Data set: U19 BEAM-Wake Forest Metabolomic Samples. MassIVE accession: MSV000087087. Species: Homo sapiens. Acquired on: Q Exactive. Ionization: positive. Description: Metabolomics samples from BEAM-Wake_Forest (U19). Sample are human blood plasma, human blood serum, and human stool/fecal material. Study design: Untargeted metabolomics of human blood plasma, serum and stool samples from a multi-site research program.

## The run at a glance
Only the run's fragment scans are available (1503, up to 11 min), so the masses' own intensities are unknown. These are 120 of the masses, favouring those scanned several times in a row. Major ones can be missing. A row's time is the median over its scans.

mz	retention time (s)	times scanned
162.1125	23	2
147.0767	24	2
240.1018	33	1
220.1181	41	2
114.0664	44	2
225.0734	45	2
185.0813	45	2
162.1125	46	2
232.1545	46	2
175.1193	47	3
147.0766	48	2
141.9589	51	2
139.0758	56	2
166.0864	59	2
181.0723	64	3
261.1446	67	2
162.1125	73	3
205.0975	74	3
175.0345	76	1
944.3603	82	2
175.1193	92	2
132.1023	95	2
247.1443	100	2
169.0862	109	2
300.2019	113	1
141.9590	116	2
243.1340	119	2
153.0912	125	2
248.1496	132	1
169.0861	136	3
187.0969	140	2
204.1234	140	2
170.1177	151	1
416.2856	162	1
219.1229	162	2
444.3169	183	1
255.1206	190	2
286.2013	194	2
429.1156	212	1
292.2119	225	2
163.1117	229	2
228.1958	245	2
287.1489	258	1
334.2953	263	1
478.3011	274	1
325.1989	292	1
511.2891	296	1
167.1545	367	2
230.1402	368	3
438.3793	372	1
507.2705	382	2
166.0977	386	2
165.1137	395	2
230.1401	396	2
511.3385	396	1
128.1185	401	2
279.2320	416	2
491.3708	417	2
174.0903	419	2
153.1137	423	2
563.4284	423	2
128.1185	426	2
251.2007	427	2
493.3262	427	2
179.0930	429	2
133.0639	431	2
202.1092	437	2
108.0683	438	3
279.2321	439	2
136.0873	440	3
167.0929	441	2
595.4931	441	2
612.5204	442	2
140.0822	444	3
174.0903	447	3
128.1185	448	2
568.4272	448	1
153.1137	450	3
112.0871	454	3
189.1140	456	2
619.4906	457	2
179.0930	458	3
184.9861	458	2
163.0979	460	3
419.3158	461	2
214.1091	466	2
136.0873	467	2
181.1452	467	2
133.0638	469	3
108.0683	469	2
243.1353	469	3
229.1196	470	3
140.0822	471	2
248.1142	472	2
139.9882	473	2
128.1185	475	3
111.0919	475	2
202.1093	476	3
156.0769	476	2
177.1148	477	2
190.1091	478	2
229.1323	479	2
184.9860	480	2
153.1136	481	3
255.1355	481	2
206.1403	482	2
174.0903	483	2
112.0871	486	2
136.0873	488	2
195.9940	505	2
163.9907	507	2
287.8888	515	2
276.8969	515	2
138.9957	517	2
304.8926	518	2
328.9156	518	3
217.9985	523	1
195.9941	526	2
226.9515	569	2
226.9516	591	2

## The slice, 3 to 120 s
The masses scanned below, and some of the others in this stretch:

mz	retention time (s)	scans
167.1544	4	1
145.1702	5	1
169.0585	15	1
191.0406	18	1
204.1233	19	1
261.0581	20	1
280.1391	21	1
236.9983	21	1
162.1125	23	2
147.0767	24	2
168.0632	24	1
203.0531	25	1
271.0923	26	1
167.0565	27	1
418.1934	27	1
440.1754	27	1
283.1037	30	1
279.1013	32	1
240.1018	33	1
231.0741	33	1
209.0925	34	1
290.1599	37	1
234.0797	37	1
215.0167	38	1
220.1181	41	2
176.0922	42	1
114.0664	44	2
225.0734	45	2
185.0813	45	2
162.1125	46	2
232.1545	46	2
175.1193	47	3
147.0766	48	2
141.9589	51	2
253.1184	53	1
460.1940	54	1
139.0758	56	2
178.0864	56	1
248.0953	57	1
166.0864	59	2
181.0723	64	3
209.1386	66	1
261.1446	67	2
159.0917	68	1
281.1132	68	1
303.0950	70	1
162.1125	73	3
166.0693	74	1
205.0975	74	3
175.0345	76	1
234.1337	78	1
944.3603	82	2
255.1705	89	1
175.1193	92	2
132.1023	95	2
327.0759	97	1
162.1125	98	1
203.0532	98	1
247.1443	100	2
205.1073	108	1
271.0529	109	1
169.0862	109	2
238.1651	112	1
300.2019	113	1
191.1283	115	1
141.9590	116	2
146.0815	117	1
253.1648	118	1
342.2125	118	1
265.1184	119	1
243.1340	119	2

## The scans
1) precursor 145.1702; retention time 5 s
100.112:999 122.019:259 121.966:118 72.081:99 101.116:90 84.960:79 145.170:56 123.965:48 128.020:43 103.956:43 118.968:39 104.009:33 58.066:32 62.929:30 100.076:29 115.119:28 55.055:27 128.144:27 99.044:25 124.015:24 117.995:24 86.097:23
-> C8H21N2+; most likely C8H20N2 as [M+H]+. No structure assigned.
Possible structures for C8H20N2 [M+H]+ (probability):
N,N'-diethylbutane-1,4-diamine, CCNCCCCNCC 0.17
none of these 0.83
Annotated peaks:
72.081 C4H10N+ loss of C4H11N
100.112 C6H14N+ loss of C2H7N
145.170 precursor

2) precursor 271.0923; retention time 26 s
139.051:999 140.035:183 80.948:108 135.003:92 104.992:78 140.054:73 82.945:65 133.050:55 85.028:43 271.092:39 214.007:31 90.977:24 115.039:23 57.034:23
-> C11H15N2O6+; most likely C11H14N2O6 as [M+H]+. No structure assigned.
Possible structures for C11H14N2O6 [M+H]+ (probability):
1 Beta-ribofuranosylpyridin-4-one 3-carboxamide, NC(=O)c1cn(C2OC(CO)C(O)C2O)ccc1=O 0.09
NC(=O)c1cccn(C2OC(CO)C(O)C2O)c1=O 0.07
none of these 0.84
Annotated peaks:
85.028 C4H5O2+ loss of C7H10N2O4
133.050 C5H9O4+ loss of C6H6N2O2
135.003 C2H3N2O5+ loss of C9H12O
139.051 C6H7N2O2+ loss of C5H8O4
140.035 C6H6NO3+ loss of C5H9NO3
271.092 precursor

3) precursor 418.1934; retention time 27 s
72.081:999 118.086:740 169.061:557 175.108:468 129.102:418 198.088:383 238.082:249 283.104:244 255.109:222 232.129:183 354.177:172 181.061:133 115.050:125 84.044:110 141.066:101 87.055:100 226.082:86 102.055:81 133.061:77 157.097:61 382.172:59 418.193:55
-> C16H28N5O8+; most likely C16H27N5O8 as [M+H]+. No structure assigned.
Possible structures for C16H27N5O8 [M+H]+ (probability):
CC(C)C(NC(=O)CNC(=O)CNC(=O)CNC(=O)C(N)CCC(=O)O)C(=O)O (in silico) 0.21
none of these 0.79
Annotated peaks:
72.081 C4H10N+
84.044 C4H6NO+
87.055 C3H7N2O+
102.055 C4H8NO2+
115.050 C4H7N2O2+
118.086 C5H12NO2+
129.102 C6H13N2O+
133.061 C4H9N2O3+
141.066 C6H9N2O2+
157.097 C7H13N2O2+
169.061 C7H9N2O3+
175.108 C7H15N2O3+
181.061 C8H9N2O3+
198.088 C8H12N3O3+
226.082 C9H12N3O4+ loss of C7H16N2O4
232.129 C9H18N3O4+ loss of C7H10N2O4
238.082 C10H12N3O4+ loss of C6H16N2O4
283.104 C11H15N4O5+ loss of C5H13NO3
354.177 C15H24N5O5+ loss of CH2O2 + H2O
382.172 C16H24N5O6+ loss of 2 H2O
418.193 precursor

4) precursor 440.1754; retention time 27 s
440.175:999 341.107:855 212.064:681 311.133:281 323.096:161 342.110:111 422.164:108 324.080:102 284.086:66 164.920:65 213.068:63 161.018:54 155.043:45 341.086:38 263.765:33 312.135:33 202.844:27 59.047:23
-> Comes out with scan 3, and together they fit one molecule, C16H27N5O8, as [M+H]+ there and [M+Na]+ here. So this ion is probably C16H27N5NaO8+.
Possible structures for C16H27N5O8 [M+Na]+ (probability):
CC(C)C(NC(=O)CNC(=O)C(CC(N)=O)NC(=O)CCC(N)C(=O)O)C(=O)O (in silico) 0.11
none of these 0.89
Annotated peaks:
155.043 C4H8N2NaO3+
212.064 C6H11N3NaO4+
284.086 C9H15N3NaO6+ loss of C7H12N2O2
311.133 C11H20N4NaO5+ loss of C5H7NO3
323.096 C11H16N4NaO6+ loss of C5H11NO2
324.080 C11H15N3NaO7+ loss of C5H12N2O
341.107 C11H18N4NaO7+ loss of C5H9NO
422.164 C16H25N5NaO7+ loss of H2O
440.175 precursor

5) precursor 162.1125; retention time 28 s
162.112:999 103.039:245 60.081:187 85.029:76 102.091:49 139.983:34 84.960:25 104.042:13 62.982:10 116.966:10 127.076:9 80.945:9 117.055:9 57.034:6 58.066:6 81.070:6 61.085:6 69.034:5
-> Neutral formula C7H15NO3 ([M+H]+); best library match Carnitine, SMILES C[N+](C)(C)CC(O)CC(=O)[O-].
Annotated peaks:
57.034 C3H5O+ loss of C4H11NO2
60.081 C3H10N+ protonated trimethylamine
85.029 C4H5O2+ acylcarnitine marker
102.091 C5H12NO+ loss of C2H4O2
103.039 C4H7O3+ loss of C3H9N
162.112 precursor

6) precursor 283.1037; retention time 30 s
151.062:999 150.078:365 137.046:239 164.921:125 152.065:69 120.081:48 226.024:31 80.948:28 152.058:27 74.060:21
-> C11H15N4O5+; most likely C11H14N4O5 as [M+H]+. No structure assigned.
Possible structures for C11H14N4O5 [M+H]+ (probability):
1-Methylinosine, Cn1cnc2c(ncn2C2OC(CO)C(O)C2O)c1=O 0.06
6-O-methylinosine, COc1ncnc2c1ncn2C1OC(CO)C(O)C1O 0.05
none of these 0.89
Annotated peaks:
120.081 C8H10N+ loss of C3H5N3O5
137.046 C5H5N4O+ loss of C6H10O4
151.062 C6H7N4O+ loss of C5H8O4

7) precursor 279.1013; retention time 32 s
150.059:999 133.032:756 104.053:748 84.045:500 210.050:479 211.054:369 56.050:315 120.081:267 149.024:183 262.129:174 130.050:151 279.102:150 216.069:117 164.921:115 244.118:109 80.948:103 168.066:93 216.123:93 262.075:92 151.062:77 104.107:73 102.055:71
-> Tentative: gamma-Glutamylmethionine (C10H18N2O5S, [M+H]+), N(=C(O)CCC(N)C(=O)O)C(CCSC)C(=O)O, or a close isomer.
Annotated peaks:
56.050 C3H6N+
84.045 C4H6NO+ loss of C6H13NO4S
102.055 C4H8NO2+ loss of C6H11NO3S
104.053 C4H10NS+ loss of C6H9NO5
130.050 C5H8NO3+ loss of C5H11NO2S
133.032 C5H9O2S+ loss of C5H10N2O3
150.059 C5H12NO2S+ loss of C5H7NO3
168.066 C8H10NO3+
216.069 C9H14NO3S+ loss of CH5NO2
262.075 C10H16NO5S+ loss of NH3
279.102 precursor

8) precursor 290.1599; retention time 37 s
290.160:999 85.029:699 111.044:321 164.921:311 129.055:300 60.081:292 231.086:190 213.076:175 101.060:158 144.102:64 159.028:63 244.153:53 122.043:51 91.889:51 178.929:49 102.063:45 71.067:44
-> Lipid: CAR 6:1;O2 (C13H23NO6, [M+H]+). The places of the oxygens and of any double bond are not determined.
Annotated peaks:
60.081 C3H10N+
85.029 C4H5O2+
101.060 C5H9O2+ loss of C8H15NO4
111.044 C6H7O2+ loss of C7H17NO4
129.055 C6H9O3+ loss of C7H15NO3
144.102 C7H14NO2+ loss of C6H10O4
213.076 C10H13O5+
231.086 C10H15O6+ loss of C3H9N
290.160 precursor

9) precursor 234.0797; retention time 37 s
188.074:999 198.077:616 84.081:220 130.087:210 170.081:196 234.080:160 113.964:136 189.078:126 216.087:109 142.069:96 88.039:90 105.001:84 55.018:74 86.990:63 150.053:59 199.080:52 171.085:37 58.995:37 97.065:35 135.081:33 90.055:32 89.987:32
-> C9H16NO4S+; most likely C9H15NO4S as [M+H]+. No structure assigned.
Possible structures for C9H15NO4S [M+H]+ (probability):
CC(C)CC1(C(=O)O)NC(C(=O)O)CS1 (in silico) 0.16
none of these 0.84
Annotated peaks:
55.018 C3H3O+ loss of C6H13NO3S
84.081 C5H10N+ loss of C4H6O4S
86.990 C3H3OS+ loss of C6H13NO3
88.039 C3H6NO2+ loss of C6H10O2S
105.001 C3H5O2S+ loss of C6H11NO2
113.964 C3NO2S+
130.087 C6H12NO2+ loss of C3H4O2S
142.069 C7H12NS+ loss of C2H4O4
170.081 C8H12NO3+ loss of CH4OS
188.074 C8H14NO2S+ loss of CH2O2
198.077 C9H12NO4+
234.080 precursor

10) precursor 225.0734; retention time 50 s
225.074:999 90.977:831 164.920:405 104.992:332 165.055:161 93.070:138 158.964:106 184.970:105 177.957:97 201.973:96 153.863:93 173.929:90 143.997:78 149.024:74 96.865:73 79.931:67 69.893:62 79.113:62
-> Composition C9H14NaO5+; not identified further. This ion alone may not settle the call. Some main peaks are unassigned, so the spectrum may be mixed.

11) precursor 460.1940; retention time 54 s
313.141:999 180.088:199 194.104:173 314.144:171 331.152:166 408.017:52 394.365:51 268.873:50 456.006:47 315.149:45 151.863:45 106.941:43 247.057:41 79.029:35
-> Likely 5-methyltetrahydrofolic acid, CN1c2c(nc(N)[nH]c2=O)NCC1CNc1ccc(C(=O)NC(CCC(=O)O)C(=O)O)cc1 (C20H25N7O6, [M+H]+).
Possible structures for C20H25N7O6 [M+H]+ (probability):
5-methyltetrahydrofolic acid, CN1c2c(nc(N)[nH]c2=O)NCC1CNc1ccc(C(=O)NC(CCC(=O)O)C(=O)O)cc1 0.90
none of these 0.10
Annotated peaks:
180.088 C7H10N5O+
194.104 C8H12N5O+
331.152 C15H19N6O3+ loss of C5H7NO3

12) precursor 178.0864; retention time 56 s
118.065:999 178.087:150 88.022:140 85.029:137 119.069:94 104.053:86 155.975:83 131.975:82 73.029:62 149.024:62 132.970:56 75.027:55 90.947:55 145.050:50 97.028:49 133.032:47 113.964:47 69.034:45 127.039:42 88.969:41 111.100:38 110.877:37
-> Composition C10H12NO2+; not identified further.
Annotated peaks:
69.034 C4H5O+ loss of C6H7NO
73.029 C3H5O2+ loss of C7H7N
85.029 C4H5O2+ loss of C6H7N
97.028 C5H5O2+ loss of C5H7N
118.065 C8H8N+ loss of C2H4O2
178.087 precursor

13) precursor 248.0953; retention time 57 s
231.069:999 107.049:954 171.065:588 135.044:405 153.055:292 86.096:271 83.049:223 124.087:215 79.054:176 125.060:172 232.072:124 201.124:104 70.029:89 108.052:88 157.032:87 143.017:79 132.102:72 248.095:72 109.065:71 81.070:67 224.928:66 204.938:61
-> Composition C10H18NO4S+; not identified further.
Annotated peaks:
79.054 C6H7+ loss of C4H11NO4S
81.070 C6H9+ loss of C4H9NO4S
83.049 C5H7O+ loss of C5H11NO3S
107.049 C7H7O+
109.065 C7H9O+ loss of C3H9NO3S
125.060 C7H9O2+ loss of C3H9NO2S
135.044 C8H7O2+
143.017 C6H7O2S+ loss of C4H11NO2
153.055 C8H9O3+
157.032 C7H9O2S+ loss of C3H9NO2
171.065 C8H11O4+ loss of C2H7NS
231.069 C10H15O4S+ loss of NH3
248.095 precursor

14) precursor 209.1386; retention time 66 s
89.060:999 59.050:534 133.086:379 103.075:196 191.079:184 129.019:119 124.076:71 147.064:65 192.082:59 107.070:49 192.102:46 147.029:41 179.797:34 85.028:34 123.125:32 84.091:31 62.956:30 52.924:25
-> C9H21O5+; most likely C9H20O5 as [M+H]+. No structure assigned.
Possible structures for C9H20O5 [M+H]+ (probability):
2-[2-[2-(2-hydroxyethoxy)ethoxy]ethoxy]propan-1-ol, CC(CO)OCCOCCOCCO (in silico) 0.16
COCCOCCOCCOCCO 0.06
none of these 0.78
Annotated peaks:
59.050 C3H7O+ loss of C6H14O4
89.060 C4H9O2+ loss of C5H12O3
103.075 C5H11O2+ loss of C4H10O3
107.070 C4H11O3+ loss of C5H10O2
133.086 C6H13O3+ loss of C3H8O2

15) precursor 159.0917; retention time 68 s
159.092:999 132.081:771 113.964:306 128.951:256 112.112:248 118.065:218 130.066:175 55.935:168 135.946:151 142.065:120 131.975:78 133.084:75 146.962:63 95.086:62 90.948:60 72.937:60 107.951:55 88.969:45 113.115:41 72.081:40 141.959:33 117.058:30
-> Composition C10H11N2+; not identified further.
Annotated peaks:
118.065 C8H8N+ loss of C2H3N
130.066 C9H8N+ loss of CH3N
132.081 C9H10N+ loss of HCN
142.065 C10H8N+ loss of NH3
159.092 precursor

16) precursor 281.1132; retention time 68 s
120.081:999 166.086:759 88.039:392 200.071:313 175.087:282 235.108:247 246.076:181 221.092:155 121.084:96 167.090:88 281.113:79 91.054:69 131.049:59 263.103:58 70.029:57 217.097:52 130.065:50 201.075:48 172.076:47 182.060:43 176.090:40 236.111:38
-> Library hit: Asp-Phe; C13H16N2O5; [M+H]+; O=C(O)CC(N)C(=O)NC(Cc1ccccc1)C(=O)O.
Annotated peaks:
70.029 C3H4NO+
88.039 C3H6NO2+ loss of C10H11NO3
91.054 C7H7+ benzyl/tropylium
120.081 C8H10N+ phenylalanine immonium
130.065 C9H8N+ loss of C4H9NO5
131.049 C9H7O+ loss of C4H10N2O4
166.086 C9H12NO2+ loss of C4H5NO3
172.076 C11H10NO+ loss of C2H7NO4
175.087 C10H11N2O+ loss of C3H6O4
182.060 C12H8NO+
200.071 C12H10NO2+
217.097 C12H13N2O2+ loss of CH2O2 + H2O
221.092 C11H13N2O3+ loss of C2H4O2
235.108 C12H15N2O3+ loss of CH2O2
246.076 C13H12NO4+ loss of H2O + NH3
263.103 C13H15N2O4+ loss of H2O
281.113 precursor

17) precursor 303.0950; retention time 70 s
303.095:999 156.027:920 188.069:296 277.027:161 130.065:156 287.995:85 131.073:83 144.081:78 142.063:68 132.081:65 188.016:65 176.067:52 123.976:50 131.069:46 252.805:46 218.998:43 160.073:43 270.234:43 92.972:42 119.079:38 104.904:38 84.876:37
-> Comes out with scan 16, and together they fit one molecule, C13H16N2O5, as [M+H]+ there and [M+Na]+ here. [M+Na]+ of C13H16N2O5; probably Asp-Phe, NC(CC(=O)O)C(=O)NC(Cc1ccccc1)C(=O)O or a near isomer. Class: Carboxylic acids and derivatives. This ion alone may not settle the call.
Annotated peaks:
130.065 C9H8N+ loss of C4H8NNaO5
132.081 C9H10N+ loss of C4H6NNaO5
142.063 C8H9NNa+ loss of C5H7NO5
144.081 C10H10N+ loss of C3H6NNaO5
156.027 C4H7NNaO4+ loss of C9H9NO
160.073 C8H11NNaO+ loss of C5H5NO4
188.069 C9H11NNaO2+ loss of C4H5NO3
303.095 precursor

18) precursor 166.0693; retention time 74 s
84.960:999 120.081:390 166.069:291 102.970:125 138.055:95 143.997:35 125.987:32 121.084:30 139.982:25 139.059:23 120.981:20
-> Small ions: 120.081 C8H10N+.

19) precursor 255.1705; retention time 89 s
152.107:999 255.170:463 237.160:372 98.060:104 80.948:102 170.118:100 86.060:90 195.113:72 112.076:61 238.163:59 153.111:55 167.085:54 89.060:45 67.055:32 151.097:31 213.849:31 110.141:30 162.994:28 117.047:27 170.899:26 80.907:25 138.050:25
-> C13H23N2O3+; most likely C13H22N2O3 as [M+H]+. No structure assigned.
Annotated peaks:
86.060 C4H8NO+ loss of C9H15NO2
98.060 C5H8NO+ loss of C8H15NO2
112.076 C6H10NO+ loss of C7H13NO2
152.107 C9H14NO+ loss of C4H9NO2
170.118 C9H16NO2+ loss of C4H7NO
195.113 C10H15N2O2+ loss of C3H8O
237.160 C13H21N2O2+ loss of H2O
255.170 precursor

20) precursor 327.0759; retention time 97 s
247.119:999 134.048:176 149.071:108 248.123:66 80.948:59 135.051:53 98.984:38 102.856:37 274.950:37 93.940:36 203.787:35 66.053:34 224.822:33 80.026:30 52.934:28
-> Tentative composition C12H15N4O5S+.
Annotated peaks:
134.048 C7H6N2O+•
149.071 C8H9N2O+ loss of C4H6N2O4S
247.119 C12H15N4O2+ loss of SO3

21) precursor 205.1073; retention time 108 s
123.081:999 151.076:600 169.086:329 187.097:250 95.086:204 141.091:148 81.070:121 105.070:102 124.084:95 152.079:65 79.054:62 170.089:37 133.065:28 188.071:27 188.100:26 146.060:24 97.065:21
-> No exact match. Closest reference: Hydroxysebacic acid, O=C(O)CCCCCCC(O)CC(=O)O ([M+H]+ 219.1227), shifted by -14.0157 (-CH2). Ion C9H17O5+, neutral C9H16O5. The formula is firmer than the structure.
Annotated peaks:
79.054 C6H7+
81.070 C6H9+ loss of C3H8O5
95.086 C7H11+ loss of C2H6O5
105.070 C8H9+
123.081 C8H11O+
133.065 C9H9O+
141.091 C8H13O2+ loss of CH2O2 + H2O
151.076 C9H11O2+ loss of 3 H2O
169.086 C9H13O3+ loss of 2 H2O
187.097 C9H15O4+ loss of H2O

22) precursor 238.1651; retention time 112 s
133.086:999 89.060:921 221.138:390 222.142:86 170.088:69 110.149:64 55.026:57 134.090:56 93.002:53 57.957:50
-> Tentatively 15-Crown-5, C1COCCOCCOCCOCCO1 (C10H20O5, [M+NH4]+).
Possible structures (probability):
15-Crown-5, C1COCCOCCOCCOCCO1 as [M+NH4]+ 0.57
2-[2-[2-[2-(2-aminoethoxy)ethoxy]ethoxy]ethoxy]ethanol, NCCOCCOCCOCCOCCO as [M+H]+ 0.05
none of these 0.38
Annotated peaks:
89.060 C4H9O2+ loss of C6H15NO3
133.086 C6H13O3+ loss of C4H11NO2
221.138 C10H21O5+ loss of NH3

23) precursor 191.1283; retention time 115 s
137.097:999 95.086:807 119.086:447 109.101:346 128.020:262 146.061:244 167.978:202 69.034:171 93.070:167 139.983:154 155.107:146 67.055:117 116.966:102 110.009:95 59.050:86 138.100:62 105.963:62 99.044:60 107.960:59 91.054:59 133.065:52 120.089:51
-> C9H19O4+; most likely C9H18O4 as [M+H]+. No structure assigned.
Annotated peaks:
59.050 C3H7O+ loss of C6H12O3
67.055 C5H7+
69.034 C4H5O+
91.054 C7H7+
93.070 C7H9+
95.086 C7H11+
99.044 C5H7O2+
109.101 C8H13+
119.086 C9H11+
137.097 C9H13O+ loss of 3 H2O
155.107 C9H15O2+ loss of 2 H2O

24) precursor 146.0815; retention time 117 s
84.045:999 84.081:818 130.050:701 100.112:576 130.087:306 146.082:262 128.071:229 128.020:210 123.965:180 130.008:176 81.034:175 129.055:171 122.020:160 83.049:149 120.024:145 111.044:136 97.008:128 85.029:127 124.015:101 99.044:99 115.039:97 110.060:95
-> C6H12NO3+; most likely C6H11NO3 as [M+H]+. No structure assigned.
Annotated peaks:
81.034 C5H5O+
83.049 C5H7O+ loss of CH5NO2
84.045 C4H6NO+ loss of C2H6O2
84.081 C5H10N+ loss of CH2O3
85.029 C4H5O2+ loss of C2H7NO
99.044 C5H7O2+ loss of CH5NO
110.060 C6H8NO+ loss of 2 H2O
111.044 C6H7O2+ loss of H2O + NH3
115.039 C5H7O3+ loss of CH5N
128.071 C6H10NO2+ loss of H2O
129.055 C6H9O3+ loss of NH3
130.050 C5H8NO3+ loss of CH4
146.082 precursor

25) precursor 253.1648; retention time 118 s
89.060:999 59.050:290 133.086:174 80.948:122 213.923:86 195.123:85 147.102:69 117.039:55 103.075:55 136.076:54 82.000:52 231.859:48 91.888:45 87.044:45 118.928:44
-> C11H25O6+; most likely C11H24O6 as [M+H]+. No structure assigned. Class: Organooxygen compounds.
Possible structures for C11H24O6 [M+H]+ (probability):
CC(CO)OCCOCCOCCOCCO (in silico) 0.11
none of these 0.89
Annotated peaks:
59.050 C3H7O+ loss of C8H18O5
87.044 C4H7O2+
89.060 C4H9O2+ loss of C7H16O4
103.075 C5H11O2+ loss of C6H14O4
133.086 C6H13O3+ loss of C5H12O3
147.102 C7H15O3+ loss of C4H10O3
195.123 C8H19O5+ loss of C3H6O

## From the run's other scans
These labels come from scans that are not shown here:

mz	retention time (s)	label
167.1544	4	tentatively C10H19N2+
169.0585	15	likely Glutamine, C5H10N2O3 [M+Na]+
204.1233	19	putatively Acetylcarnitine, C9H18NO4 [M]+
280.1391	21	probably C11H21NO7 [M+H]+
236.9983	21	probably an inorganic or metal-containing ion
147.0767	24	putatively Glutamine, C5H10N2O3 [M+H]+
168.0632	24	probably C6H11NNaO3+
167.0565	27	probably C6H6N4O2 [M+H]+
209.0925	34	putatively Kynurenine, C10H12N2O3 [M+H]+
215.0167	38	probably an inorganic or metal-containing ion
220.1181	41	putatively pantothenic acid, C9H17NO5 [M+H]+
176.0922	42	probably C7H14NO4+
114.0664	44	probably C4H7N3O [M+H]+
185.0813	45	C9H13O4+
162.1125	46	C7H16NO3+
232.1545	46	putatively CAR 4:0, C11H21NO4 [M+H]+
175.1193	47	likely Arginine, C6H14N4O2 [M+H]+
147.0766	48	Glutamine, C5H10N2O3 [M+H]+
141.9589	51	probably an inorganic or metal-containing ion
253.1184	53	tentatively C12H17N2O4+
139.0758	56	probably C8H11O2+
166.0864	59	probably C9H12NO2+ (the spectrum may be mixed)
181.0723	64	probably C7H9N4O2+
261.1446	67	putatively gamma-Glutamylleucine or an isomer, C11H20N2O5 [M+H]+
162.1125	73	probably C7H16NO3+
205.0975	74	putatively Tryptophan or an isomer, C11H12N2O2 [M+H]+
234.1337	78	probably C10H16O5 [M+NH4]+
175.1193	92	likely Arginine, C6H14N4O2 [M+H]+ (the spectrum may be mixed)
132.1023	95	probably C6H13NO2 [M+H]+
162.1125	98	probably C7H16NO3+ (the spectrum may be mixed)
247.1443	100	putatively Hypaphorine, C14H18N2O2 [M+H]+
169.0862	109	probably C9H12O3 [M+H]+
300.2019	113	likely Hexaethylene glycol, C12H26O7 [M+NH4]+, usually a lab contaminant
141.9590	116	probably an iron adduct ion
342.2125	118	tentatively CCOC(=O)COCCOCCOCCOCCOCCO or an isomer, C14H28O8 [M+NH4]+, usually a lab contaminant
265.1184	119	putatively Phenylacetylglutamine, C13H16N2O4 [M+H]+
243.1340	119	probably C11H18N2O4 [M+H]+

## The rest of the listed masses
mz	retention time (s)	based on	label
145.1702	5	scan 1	probably C8H20N2 [M+H]+
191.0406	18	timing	probably [M+2Na-H]+ of the molecule that gives 169.0585 (likely Glutamine)
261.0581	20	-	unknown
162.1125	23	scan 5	putatively Carnitine, C7H15NO3 [M+H]+
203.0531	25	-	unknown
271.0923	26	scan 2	probably C11H14N2O6 [M+H]+
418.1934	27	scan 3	probably C16H27N5O8 [M+H]+
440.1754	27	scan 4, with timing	probably [M+Na]+ of the molecule that gives 418.1934 (C16H27N5O8)
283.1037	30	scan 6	probably C11H14N4O5 [M+H]+
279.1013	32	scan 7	tentatively gamma-Glutamylmethionine or an isomer, C10H18N2O5S [M+H]+
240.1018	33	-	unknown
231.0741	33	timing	probably [M+Na]+ of the molecule that gives 209.0925 (putatively Kynurenine)
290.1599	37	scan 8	CAR 6:1;O2, C13H23NO6 [M+H]+
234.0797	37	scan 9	probably C9H15NO4S [M+H]+
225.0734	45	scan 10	probably C9H14NaO5+ (the spectrum may be mixed)
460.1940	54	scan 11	likely 5-methyltetrahydrofolic acid, C20H25N7O6 [M+H]+
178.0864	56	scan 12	C10H12NO2+
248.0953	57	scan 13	C10H18NO4S+
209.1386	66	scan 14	probably C9H20O5 [M+H]+
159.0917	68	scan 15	C10H11N2+
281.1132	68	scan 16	putatively Asp-Phe, C13H16N2O5 [M+H]+
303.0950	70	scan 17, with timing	probably [M+Na]+ of the molecule that gives 281.1132 (putatively Asp-Phe)
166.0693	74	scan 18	unknown
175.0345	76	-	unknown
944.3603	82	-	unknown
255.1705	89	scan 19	probably C13H22N2O3 [M+H]+
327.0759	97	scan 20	tentatively C12H15N4O5S+
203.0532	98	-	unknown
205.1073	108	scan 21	probably C9H16O5 [M+H]+
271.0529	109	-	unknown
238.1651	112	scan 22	tentatively 15-Crown-5, C10H20O5 [M+NH4]+, usually a lab contaminant
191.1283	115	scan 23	probably C9H18O4 [M+H]+
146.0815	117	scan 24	probably C6H11NO3 [M+H]+
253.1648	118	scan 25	probably C11H24O6 [M+H]+

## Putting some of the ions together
- At 15 s, 2 masses probably come from one molecule, likely Glutamine (C5H10N2O3): 169.0585 [M+Na]+ and 191.0406 [M+2Na-H]+.
- At 27 s, 2 masses probably come from one molecule, C16H27N5O8: 418.1934 [M+H]+ and 440.1754 [M+Na]+.
- At 34 s, 2 masses probably come from one molecule, putatively Kynurenine (C10H12N2O3): 209.0925 [M+H]+ and 231.0741 [M+Na]+.
- At 68 s, 2 masses probably come from one molecule, putatively Asp-Phe (C13H16N2O5): 281.1132 [M+H]+ and 303.0950 [M+Na]+.